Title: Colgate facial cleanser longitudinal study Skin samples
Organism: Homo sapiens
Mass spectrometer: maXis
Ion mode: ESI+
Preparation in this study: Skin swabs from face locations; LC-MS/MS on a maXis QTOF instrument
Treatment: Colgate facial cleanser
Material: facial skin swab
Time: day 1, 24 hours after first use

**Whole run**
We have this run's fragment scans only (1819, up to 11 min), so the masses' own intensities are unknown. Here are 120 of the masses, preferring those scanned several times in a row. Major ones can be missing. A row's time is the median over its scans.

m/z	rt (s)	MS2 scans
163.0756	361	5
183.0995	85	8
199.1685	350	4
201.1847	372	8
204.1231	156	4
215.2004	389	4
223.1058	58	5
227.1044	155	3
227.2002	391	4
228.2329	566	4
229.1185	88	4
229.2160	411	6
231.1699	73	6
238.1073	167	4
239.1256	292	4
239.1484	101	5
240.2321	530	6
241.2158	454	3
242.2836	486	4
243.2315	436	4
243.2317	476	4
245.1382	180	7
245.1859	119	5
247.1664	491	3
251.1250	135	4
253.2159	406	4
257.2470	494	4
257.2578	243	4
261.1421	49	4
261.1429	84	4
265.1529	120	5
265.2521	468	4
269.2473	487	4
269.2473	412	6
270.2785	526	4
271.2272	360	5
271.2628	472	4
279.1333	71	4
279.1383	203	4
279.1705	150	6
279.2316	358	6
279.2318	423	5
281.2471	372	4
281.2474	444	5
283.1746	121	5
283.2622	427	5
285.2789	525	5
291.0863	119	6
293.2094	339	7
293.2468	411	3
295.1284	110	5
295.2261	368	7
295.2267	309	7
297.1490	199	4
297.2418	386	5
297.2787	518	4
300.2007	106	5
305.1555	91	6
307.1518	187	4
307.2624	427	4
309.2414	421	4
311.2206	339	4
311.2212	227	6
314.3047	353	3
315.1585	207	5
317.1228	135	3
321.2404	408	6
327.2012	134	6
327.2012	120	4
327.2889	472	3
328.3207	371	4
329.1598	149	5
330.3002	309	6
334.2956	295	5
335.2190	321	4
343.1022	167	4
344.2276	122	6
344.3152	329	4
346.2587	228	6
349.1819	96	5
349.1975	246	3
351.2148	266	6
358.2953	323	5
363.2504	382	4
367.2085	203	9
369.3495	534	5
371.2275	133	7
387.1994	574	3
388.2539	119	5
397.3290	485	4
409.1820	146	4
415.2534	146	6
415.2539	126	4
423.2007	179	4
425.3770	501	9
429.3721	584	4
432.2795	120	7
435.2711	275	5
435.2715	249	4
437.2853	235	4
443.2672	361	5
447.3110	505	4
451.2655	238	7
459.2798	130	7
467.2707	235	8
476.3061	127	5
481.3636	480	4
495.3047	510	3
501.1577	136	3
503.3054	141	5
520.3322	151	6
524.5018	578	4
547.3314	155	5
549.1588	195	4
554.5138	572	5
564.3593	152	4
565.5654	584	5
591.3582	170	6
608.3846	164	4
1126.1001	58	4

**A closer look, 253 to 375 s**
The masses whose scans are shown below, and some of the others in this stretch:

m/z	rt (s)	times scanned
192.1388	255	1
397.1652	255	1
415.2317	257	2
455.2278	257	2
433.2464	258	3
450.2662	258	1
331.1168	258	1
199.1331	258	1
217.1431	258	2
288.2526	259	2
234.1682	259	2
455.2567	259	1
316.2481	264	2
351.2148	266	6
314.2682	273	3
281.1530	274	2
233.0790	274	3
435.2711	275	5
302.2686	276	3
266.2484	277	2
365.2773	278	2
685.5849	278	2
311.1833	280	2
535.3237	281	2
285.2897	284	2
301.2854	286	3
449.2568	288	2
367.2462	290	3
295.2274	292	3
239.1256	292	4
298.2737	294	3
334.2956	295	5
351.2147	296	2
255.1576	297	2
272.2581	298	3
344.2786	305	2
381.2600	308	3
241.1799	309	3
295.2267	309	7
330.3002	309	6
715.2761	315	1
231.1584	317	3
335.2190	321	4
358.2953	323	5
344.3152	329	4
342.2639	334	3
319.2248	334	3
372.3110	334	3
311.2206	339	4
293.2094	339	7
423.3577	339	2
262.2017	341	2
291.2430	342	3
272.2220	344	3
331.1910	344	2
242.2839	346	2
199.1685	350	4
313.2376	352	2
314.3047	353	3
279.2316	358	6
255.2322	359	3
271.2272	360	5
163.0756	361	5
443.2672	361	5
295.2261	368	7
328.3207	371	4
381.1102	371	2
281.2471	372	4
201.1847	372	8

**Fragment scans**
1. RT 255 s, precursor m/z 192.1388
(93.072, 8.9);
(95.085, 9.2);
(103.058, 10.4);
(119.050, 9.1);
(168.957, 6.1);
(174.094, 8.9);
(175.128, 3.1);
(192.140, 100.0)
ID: Ion formula probably C12H18NO+.

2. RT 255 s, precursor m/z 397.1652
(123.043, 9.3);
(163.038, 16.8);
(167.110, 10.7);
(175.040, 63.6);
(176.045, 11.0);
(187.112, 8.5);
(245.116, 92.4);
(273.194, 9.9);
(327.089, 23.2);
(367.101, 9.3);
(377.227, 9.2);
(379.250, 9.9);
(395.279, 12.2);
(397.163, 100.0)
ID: Ion formula probably C23H25O6+. A better scan would help confirm this. Confidence 0.72.
Peak assignments: 175.040 C10H7O3+; 187.112 C13H15O+; 245.116 C15H17O3+ loss of C8H8O3; 327.089 C18H15O6+ loss of C5H10; 397.163 C23H25O6+ precursor

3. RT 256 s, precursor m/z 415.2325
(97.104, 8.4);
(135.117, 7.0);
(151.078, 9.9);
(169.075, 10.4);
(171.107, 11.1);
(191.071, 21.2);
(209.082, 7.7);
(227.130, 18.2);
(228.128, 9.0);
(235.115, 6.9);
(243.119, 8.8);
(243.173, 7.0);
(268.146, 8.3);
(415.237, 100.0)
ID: Ion formula C21H35O8+; adduct and structure open. Another ion of the same compound would help confirm this.

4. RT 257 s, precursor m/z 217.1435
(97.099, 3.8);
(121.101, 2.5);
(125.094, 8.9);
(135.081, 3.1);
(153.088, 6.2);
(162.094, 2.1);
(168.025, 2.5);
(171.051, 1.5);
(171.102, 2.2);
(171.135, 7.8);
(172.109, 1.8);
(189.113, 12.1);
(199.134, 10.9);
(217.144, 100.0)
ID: Ion formula C11H21O4+; adduct and structure open. A better scan would help confirm this.

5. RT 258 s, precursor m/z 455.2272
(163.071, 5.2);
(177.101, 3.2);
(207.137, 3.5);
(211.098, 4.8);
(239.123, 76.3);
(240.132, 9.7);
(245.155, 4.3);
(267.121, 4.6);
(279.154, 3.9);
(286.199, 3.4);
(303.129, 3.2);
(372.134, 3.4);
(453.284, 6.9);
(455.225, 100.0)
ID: Ion formula probably C21H36NaO9+. Another ion of the same compound would help confirm this.

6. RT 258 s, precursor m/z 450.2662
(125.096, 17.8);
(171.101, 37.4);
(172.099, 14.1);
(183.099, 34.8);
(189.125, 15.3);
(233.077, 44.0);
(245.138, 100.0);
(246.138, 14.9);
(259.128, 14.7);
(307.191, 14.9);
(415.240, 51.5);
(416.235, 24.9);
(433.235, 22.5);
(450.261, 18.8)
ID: Ion formula C21H40NO9+; adduct and structure open. A better scan would help confirm this.

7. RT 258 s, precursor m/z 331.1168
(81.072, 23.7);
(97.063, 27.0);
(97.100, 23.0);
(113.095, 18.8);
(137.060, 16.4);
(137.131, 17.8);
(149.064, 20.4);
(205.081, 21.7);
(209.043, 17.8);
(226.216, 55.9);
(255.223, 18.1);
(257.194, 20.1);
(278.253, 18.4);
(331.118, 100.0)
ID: Ion formula probably C18H19O6+. This spectrum alone may not be enough to confirm it.

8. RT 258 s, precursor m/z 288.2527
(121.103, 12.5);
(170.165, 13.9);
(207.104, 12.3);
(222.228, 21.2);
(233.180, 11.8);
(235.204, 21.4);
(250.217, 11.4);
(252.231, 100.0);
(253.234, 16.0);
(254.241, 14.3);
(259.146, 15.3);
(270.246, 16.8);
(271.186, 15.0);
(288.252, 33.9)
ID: Ion formula probably C16H34NO3+.

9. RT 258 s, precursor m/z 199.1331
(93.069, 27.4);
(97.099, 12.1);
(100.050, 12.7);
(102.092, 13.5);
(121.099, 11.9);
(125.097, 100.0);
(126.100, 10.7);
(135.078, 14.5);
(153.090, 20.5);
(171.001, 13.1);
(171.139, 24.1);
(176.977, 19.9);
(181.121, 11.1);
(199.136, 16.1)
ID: C11H19O3+; most likely C11H18O3 as [M+H]+. No structure assigned. A better scan would help confirm this. Confidence 0.75.
Peak assignments: 93.069 C7H9+ loss of C4H10O3; 125.097 C8H13O+ loss of C3H6O2; 153.090 C9H13O2+ loss of C2H6O; 171.139 C10H19O2+ loss of CO; 181.121 C11H17O2+ loss of H2O

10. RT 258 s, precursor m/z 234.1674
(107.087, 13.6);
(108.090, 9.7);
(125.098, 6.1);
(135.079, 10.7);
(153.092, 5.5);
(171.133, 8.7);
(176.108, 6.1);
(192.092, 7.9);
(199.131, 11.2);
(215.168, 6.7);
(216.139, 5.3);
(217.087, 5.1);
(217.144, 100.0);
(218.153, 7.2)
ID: [M+NH4]+ of C11H20O4; best candidate, uncertain: azelaic acid monoethyl ester, CCOC(=O)CCCCCCCC(=O)O. A better scan would help confirm this. Confidence 0.59.
Peak assignments: 107.087 C8H11+; 125.098 C8H13O+; 153.092 C9H13O2+; 217.144 C11H21O4+ loss of NH3
Candidates for C11H20O4 [M+NH4]+, with the chance of each: azelaic acid monoethyl ester, CCOC(=O)CCCCCCCC(=O)O (59%); not listed (41%)

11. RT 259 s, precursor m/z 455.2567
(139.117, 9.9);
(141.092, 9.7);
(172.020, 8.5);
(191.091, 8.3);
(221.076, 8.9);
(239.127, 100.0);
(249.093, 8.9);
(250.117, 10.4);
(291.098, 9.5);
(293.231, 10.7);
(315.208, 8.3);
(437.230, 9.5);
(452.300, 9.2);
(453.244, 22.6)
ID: Comes out with scan 10, and the two masses fit one molecule, C11H20O4, as [M+NH4]+ there and [2M+Na]+ here. That would make the ion C22H40NaO8+.
Peak assignments: 141.092 C8H13O2+; 191.091 C8H15O5+; 293.231 C15H33O5+ loss of C7H7NaO3

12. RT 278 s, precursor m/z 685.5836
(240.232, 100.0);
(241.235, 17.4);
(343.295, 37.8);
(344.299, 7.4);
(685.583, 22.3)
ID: Ion formula C38H77N4O6+; adduct and structure open. Confidence 0.97.
Peak assignments: 240.232 C15H30NO+; 343.295 C19H39N2O3+; 685.583 C38H77N4O6+ precursor

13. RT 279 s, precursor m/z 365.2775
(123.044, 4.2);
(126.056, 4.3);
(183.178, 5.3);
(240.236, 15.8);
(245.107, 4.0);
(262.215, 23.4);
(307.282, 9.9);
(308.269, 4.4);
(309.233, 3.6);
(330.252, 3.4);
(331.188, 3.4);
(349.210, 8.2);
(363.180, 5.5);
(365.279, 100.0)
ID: [M+Na]+ of C19H38N2O3; a weak lead is Lauramidopropyl betaine, CCCCCCCCCCCC(=O)NCCC[N+](C)(C)CC(=O)[O-] or something close to it.

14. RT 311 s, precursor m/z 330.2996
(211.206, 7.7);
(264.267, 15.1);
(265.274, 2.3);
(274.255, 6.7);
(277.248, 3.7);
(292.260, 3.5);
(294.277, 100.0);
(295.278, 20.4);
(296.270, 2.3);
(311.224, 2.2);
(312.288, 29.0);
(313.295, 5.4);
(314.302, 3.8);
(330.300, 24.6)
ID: C19H40NO3+; most likely C19H39NO3 as [M+H]+. No structure assigned. Confidence 0.94.
Peak assignments: 211.206 C14H27O+ loss of C5H13NO2; 264.267 C18H34N+; 294.277 C19H36NO+ loss of 2 H2O; 312.288 C19H38NO2+ loss of H2O; 330.300 C19H40NO3+ precursor

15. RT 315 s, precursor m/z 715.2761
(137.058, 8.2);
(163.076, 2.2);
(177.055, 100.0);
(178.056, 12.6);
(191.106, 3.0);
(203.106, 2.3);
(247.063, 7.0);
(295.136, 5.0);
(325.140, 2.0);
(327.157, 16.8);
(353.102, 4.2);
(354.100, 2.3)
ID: Likely COc1cc(C=CC(=O)OCC(Cc2ccc(O)c(OC)c2)C(COC(=O)C=Cc2ccc(O)c(OC)c2)Cc2ccc(O)c(OC)c2)ccc1O (C40H42O12, [M+H]+). Confidence 0.72. Class: Dibenzylbutane lignans.
Peak assignments: 177.055 C10H9O3+ feruloyl acylium; 295.136 C19H19O3+; 353.102 C20H17O6+
Candidates for C40H42O12 [M+H]+, with the chance of each: COc1cc(C=CC(=O)OCC(Cc2ccc(O)c(OC)c2)C(COC(=O)C=Cc2ccc(O)c(OC)c2)Cc2ccc(O)c(OC)c2)ccc1O (72%); COc1ccc(C=CC(=O)OCC(Cc2ccc(O)c(OC)c2)C(COC(=O)C=Cc2ccc(O)c(OC)c2)Cc2ccc(O)c(OC)c2)cc1O (4%); not listed (24%)

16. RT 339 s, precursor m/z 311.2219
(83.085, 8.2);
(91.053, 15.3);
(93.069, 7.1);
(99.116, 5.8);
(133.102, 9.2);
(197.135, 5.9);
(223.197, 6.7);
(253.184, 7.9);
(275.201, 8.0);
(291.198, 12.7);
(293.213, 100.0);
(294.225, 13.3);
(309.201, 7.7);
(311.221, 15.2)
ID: C18H31O4+; most likely C18H30O4 as [M+H]+. No structure assigned. Confidence 0.96.
Peak assignments: 83.085 C6H11+; 91.053 C7H7+; 93.069 C7H9+; 99.116 C7H15+; 133.102 C10H13+ loss of C8H18O4; 275.201 C18H27O2+ loss of 2 H2O; 293.213 C18H29O3+ loss of H2O; 311.221 C18H31O4+ precursor

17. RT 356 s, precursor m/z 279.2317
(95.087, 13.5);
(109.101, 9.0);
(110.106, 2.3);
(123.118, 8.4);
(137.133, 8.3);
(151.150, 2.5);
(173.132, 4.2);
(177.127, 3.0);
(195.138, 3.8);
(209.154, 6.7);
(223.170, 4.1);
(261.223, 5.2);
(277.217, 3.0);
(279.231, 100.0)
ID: Ion formula C18H31O2+; adduct and structure open. Confidence 1.00.
Peak assignments: 95.087 C7H11+ loss of C11H20O2; 109.101 C8H13+ loss of C10H18O2; 123.118 C9H15+ loss of C9H16O2; 137.133 C10H17+ loss of C8H14O2; 177.127 C12H17O+ loss of C6H14O; 195.138 C12H19O2+ loss of C6H12; 209.154 C13H21O2+ loss of C5H10; 223.170 C14H23O2+ loss of C4H8; 261.223 C18H29O+ loss of H2O; 279.231 C18H31O2+ precursor

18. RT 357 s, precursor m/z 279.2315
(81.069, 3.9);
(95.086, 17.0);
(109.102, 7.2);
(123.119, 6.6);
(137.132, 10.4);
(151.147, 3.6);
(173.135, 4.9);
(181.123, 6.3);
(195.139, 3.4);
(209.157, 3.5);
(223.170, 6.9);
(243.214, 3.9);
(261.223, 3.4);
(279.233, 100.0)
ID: Ion formula C18H31O2+; adduct and structure open. Confidence 1.00.
Peak assignments: 81.069 C6H9+ loss of C12H22O2; 95.086 C7H11+ loss of C11H20O2; 109.102 C8H13+ loss of C10H18O2; 137.132 C10H17+ loss of C8H14O2; 151.147 C11H19+ loss of C7H12O2; 181.123 C11H17O2+ loss of C7H14; 195.139 C12H19O2+ loss of C6H12; 223.170 C14H23O2+ loss of C4H8; 261.223 C18H29O+ loss of H2O; 279.233 C18H31O2+ precursor

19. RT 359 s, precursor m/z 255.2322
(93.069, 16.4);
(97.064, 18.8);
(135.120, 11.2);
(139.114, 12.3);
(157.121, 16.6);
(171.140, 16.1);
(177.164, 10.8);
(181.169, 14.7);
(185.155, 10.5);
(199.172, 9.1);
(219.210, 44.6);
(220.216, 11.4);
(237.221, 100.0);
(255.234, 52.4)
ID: Ion formula C16H31O2+; adduct and structure open. Confidence 0.99.
Peak assignments: 93.069 C7H9+; 97.064 C6H9O+ loss of C10H22O; 177.164 C13H21+; 185.155 C11H21O2+ loss of C5H10; 219.210 C16H27+ loss of 2 H2O; 237.221 C16H29O+ loss of H2O; 255.234 C16H31O2+ precursor
Candidates for C16H30O2 [M+H]+, with the chance of each: 5-hexadecanolide, CCCCCCCCCCCC1CCCC(=O)O1 (20%); 5-Dodecyldihydro-2(3H)-furanone, CCCCCCCCCCCCC1CCC(=O)O1 (4%); not listed (76%)

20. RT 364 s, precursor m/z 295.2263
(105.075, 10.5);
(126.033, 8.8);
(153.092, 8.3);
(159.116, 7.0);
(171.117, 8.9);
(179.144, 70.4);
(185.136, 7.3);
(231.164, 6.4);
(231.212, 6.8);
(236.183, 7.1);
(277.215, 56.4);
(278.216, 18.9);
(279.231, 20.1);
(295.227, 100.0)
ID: C18H31O3+; most likely C18H30O3 as [M+H]+. No structure assigned. Confidence 0.94.
Peak assignments: 153.092 C9H13O2+ loss of C9H18O; 159.116 C12H15+; 179.144 C12H19O+ loss of C6H12O2; 231.212 C17H27+ loss of CH2O2 + H2O; 277.215 C18H29O2+ loss of H2O; 295.227 C18H31O3+ precursor

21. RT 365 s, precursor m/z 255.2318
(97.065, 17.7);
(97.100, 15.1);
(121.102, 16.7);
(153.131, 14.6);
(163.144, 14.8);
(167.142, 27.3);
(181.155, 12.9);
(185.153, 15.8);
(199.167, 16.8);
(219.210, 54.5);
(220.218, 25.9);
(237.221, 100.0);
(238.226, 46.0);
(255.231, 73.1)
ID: Ion formula C16H31O2+; adduct and structure open. Confidence 1.00.
Peak assignments: 97.065 C6H9O+ loss of C10H22O; 97.100 C7H13+ loss of C9H18O2; 121.102 C9H13+; 167.142 C11H19O+ loss of C5H12O; 185.153 C11H21O2+ loss of C5H10; 219.210 C16H27+ loss of 2 H2O; 237.221 C16H29O+ loss of H2O; 255.231 C16H31O2+ precursor

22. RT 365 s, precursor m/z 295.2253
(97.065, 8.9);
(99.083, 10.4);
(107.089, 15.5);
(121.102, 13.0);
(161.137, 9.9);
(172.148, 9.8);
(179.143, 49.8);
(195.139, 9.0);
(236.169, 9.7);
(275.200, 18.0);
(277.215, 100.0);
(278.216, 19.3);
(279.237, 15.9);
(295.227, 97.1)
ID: Ion formula C18H31O3+; adduct and structure open. Confidence 1.00.
Peak assignments: 97.065 C6H9O+ loss of C12H22O2; 121.102 C9H13+ loss of C9H18O3; 179.143 C12H19O+ loss of C6H12O2; 195.139 C12H19O2+ loss of C6H12O; 277.215 C18H29O2+ loss of H2O; 295.227 C18H31O3+ precursor

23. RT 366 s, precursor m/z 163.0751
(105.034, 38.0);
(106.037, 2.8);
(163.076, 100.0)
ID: Ion formula C10H11O2+; adduct and structure open. May be an in-source fragment. Confidence 1.00.
Peak assignments: 105.034 C7H5O+ loss of C3H6O; 163.076 C10H11O2+ precursor

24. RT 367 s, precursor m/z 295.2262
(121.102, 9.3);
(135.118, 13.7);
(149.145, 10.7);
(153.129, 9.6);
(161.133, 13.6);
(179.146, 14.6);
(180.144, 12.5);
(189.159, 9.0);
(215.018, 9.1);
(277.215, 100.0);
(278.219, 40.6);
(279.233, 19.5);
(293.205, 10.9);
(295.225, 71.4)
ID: C18H31O3+; most likely C18H30O3 as [M+H]+. No structure assigned. Confidence 0.90.
Peak assignments: 121.102 C9H13+ loss of C9H18O3; 135.118 C10H15+ loss of C8H16O3; 161.133 C12H17+ loss of C6H14O3; 277.215 C18H29O2+ loss of H2O; 295.225 C18H31O3+ precursor

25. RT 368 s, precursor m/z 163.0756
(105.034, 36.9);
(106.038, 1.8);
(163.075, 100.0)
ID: Ion formula C10H11O2+; adduct and structure open. May be an in-source fragment. Confidence 1.00.
Peak assignments: 105.034 C7H5O+ loss of C3H6O; 163.075 C10H11O2+ precursor

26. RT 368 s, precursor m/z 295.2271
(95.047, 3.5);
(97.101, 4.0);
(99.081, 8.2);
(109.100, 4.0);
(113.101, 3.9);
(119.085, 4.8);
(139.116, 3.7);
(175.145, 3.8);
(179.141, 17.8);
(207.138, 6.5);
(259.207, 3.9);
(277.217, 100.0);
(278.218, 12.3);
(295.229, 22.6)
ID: C18H31O3+; most likely C18H30O3 as [M+H]+. No structure assigned. Confidence 0.90.
Peak assignments: 99.081 C6H11O+ loss of C12H20O2; 119.085 C9H11+ loss of C9H20O3; 207.138 C13H19O2+ loss of C5H12O; 277.217 C18H29O2+ loss of H2O; 295.229 C18H31O3+ precursor

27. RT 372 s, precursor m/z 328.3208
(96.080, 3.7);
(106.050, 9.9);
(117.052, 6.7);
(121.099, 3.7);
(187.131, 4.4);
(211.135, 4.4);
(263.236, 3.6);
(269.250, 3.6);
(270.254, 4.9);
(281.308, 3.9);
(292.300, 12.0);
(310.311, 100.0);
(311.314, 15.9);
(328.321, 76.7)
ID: Ion formula C20H42NO2+; adduct and structure open. Confidence 0.96.
Peak assignments: 292.300 C20H38N+ loss of 2 H2O; 310.311 C20H40NO+ loss of H2O; 328.321 C20H42NO2+ precursor

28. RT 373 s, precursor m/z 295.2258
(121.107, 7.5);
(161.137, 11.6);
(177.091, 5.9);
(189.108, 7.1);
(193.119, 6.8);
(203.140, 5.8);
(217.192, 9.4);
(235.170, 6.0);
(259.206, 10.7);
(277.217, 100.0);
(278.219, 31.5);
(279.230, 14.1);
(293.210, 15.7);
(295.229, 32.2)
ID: Ion formula C18H31O3+; adduct and structure open. Confidence 1.00.
Peak assignments: 235.170 C15H23O2+ loss of C3H8O; 259.206 C18H27O+ loss of 2 H2O; 277.217 C18H29O2+ loss of H2O; 295.229 C18H31O3+ precursor

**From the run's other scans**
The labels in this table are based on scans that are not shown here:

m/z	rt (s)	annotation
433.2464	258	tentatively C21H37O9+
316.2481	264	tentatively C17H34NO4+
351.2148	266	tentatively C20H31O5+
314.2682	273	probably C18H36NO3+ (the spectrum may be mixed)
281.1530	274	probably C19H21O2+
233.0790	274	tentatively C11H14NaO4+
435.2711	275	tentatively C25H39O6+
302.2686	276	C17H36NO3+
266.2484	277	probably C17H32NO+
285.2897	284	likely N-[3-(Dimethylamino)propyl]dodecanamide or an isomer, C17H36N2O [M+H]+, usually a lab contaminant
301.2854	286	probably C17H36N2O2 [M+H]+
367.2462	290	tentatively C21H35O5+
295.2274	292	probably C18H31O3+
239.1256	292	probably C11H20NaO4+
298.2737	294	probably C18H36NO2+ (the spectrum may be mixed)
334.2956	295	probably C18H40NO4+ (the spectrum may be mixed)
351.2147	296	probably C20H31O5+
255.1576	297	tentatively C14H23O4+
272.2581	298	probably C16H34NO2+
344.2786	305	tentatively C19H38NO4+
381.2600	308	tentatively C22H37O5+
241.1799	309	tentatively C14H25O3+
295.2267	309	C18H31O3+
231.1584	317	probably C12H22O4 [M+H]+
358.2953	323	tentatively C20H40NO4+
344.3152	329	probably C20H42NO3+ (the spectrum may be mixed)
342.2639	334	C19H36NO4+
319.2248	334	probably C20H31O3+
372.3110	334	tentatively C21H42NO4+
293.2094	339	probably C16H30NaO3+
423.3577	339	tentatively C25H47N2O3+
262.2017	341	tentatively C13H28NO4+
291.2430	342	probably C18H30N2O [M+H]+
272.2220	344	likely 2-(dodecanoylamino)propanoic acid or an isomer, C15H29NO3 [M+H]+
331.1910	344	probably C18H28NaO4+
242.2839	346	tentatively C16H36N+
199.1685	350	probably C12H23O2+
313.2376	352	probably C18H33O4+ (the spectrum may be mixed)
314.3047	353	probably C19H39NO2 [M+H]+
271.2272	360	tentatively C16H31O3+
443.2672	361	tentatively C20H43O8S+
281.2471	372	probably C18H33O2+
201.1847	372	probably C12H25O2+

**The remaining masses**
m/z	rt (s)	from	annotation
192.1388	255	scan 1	tentatively C12H18NO+
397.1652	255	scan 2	tentatively C23H25O6+
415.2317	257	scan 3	probably C21H35O8+
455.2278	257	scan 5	tentatively C21H36NaO9+
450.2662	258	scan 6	probably C21H40NO9+
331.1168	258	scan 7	tentatively C18H19O6+
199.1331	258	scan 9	probably C11H18O3 [M+H]+
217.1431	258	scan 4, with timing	probably [M+H]+ of the molecule that gives 234.1682 (tentatively azelaic acid monoethyl ester)
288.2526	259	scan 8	tentatively C16H34NO3+
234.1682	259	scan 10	tentatively azelaic acid monoethyl ester, C11H20O4 [M+NH4]+
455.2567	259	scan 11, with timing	probably [2M+Na]+ of the molecule that gives 234.1682 (tentatively azelaic acid monoethyl ester)
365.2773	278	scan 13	tentatively Lauramidopropyl betaine or an isomer, C19H38N2O3 [M+Na]+, usually a lab contaminant
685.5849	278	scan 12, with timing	probably [2M+H]+ of the molecule that gives 365.2773 (tentatively Lauramidopropyl betaine or an isomer), usually a lab contaminant
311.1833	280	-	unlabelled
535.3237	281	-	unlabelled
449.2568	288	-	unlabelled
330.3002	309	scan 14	probably C19H39NO3 [M+H]+
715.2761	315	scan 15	likely COc1cc(C=CC(=O)OCC(Cc2ccc(O)c(OC)c2)C(COC(=O)C=Cc2ccc(O)c(OC)c2)Cc2ccc(O)c(OC)c2)ccc1O, C40H42O12 [M+H]+
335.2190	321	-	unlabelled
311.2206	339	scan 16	probably C18H30O4 [M+H]+
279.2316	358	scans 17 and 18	C18H31O2+
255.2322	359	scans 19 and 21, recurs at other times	C16H31O2+ (perhaps background, or a peak's tail)
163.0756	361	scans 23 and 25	C10H11O2+
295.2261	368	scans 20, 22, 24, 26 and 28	probably C18H30O3 [M+H]+
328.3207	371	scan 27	C20H42NO2+
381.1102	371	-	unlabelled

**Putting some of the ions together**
- At 259 s, 3 masses probably come from one molecule, tentatively azelaic acid monoethyl ester (C11H20O4): 234.1682 [M+NH4]+, 217.1431 [M+H]+ and 455.2567 [2M+Na]+.
- At 278 s, 2 masses probably come from one molecule, tentatively Lauramidopropyl betaine or an isomer (C19H38N2O3), usually a lab contaminant: 365.2773 [M+Na]+ and 685.5849 [2M+H]+.